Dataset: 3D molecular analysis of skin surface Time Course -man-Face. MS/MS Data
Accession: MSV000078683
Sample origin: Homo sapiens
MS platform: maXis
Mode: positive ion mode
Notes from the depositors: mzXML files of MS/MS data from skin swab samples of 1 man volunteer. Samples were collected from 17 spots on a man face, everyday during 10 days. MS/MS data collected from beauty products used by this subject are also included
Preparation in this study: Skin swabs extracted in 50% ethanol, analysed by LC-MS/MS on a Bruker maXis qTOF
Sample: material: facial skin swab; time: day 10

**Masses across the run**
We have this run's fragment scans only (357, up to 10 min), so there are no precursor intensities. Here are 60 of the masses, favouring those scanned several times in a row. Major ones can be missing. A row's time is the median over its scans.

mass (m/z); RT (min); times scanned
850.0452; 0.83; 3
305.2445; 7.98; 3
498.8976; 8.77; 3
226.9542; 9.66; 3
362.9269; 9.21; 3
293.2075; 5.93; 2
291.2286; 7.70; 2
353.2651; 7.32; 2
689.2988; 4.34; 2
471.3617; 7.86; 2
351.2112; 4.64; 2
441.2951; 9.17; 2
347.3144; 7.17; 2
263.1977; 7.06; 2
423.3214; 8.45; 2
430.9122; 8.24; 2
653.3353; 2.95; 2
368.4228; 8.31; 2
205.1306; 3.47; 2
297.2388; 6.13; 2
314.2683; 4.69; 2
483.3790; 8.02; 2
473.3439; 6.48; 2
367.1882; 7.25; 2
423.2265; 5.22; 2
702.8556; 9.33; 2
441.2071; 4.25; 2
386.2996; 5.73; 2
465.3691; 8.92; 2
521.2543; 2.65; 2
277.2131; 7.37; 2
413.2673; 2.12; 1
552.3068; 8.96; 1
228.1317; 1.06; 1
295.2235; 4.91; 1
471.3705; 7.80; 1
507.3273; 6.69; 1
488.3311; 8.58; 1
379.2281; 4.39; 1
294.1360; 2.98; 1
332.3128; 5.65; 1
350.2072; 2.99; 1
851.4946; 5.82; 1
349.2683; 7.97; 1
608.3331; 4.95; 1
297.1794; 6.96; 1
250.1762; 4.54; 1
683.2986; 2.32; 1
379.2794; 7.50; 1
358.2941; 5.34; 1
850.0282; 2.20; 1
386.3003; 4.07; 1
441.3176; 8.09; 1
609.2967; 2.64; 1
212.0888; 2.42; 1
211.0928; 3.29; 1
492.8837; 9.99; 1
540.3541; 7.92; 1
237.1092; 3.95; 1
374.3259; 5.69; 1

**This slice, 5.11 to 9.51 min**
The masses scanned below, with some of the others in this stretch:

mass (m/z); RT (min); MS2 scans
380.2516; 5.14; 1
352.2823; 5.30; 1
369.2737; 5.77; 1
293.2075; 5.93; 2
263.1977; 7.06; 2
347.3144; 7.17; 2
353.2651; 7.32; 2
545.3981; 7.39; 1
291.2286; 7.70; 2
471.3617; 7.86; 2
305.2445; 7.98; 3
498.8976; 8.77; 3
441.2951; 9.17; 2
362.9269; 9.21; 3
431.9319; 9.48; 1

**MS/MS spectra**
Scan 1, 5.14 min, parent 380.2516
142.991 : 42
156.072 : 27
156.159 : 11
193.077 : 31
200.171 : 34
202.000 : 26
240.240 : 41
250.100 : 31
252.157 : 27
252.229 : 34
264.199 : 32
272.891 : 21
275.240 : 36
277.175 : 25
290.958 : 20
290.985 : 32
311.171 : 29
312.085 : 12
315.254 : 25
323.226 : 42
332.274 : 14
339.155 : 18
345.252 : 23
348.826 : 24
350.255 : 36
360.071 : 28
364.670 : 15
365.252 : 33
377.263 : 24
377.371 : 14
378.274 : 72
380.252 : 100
Ion formula probably C18H35N3NaO4+. This ion alone may not settle the call. Much of the strong signal is not assigned to this ion.

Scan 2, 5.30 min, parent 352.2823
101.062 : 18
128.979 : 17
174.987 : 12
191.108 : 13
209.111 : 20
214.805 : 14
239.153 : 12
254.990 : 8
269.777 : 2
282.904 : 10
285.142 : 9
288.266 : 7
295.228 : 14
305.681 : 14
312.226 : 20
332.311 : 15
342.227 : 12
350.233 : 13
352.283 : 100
Ion formula probably C19H39NNaO3+. This ion alone may not settle the call.

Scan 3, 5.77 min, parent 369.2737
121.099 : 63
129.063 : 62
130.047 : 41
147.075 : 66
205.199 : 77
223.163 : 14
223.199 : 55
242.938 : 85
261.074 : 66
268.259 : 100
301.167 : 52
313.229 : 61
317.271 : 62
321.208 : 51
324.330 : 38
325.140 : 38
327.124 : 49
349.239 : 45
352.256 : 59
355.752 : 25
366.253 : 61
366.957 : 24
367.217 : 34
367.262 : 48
Ion formula probably C20H37N2O4+. This ion alone may not settle the call. Much of the strong signal is not assigned to this ion.

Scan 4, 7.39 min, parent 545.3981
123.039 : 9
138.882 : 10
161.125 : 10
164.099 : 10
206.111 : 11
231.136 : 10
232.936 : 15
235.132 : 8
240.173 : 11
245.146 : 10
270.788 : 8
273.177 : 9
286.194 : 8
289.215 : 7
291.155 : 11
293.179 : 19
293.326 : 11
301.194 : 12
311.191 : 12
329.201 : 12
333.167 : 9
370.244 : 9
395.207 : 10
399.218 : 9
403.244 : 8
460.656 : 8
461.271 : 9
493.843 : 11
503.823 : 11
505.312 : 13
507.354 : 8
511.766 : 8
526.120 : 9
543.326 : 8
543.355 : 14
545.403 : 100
Ion formula probably C28H58NaO8+. This ion alone may not settle the call. Much of the strong signal is not assigned to this ion.

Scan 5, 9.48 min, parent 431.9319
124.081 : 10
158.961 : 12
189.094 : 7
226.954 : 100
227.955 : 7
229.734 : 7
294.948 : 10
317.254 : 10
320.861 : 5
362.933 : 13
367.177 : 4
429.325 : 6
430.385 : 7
Likely inorganic or metal-containing ion.

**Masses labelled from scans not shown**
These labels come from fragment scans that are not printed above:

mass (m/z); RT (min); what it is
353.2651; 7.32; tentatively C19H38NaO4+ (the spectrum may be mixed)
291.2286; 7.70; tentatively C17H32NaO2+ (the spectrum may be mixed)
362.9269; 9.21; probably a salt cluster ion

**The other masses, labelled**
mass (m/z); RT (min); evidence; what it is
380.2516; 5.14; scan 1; tentatively C18H35N3NaO4+ (the spectrum may be mixed)
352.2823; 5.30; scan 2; tentatively C19H39NNaO3+
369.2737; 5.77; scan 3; tentatively C20H37N2O4+ (the spectrum may be mixed)
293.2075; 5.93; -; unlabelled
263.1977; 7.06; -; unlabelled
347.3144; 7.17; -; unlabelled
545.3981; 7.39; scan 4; tentatively C28H58NaO8+ (the spectrum may be mixed)
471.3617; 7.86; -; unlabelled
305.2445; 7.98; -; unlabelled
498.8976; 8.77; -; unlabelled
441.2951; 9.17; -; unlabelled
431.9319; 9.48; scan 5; probably an inorganic or metal-containing ion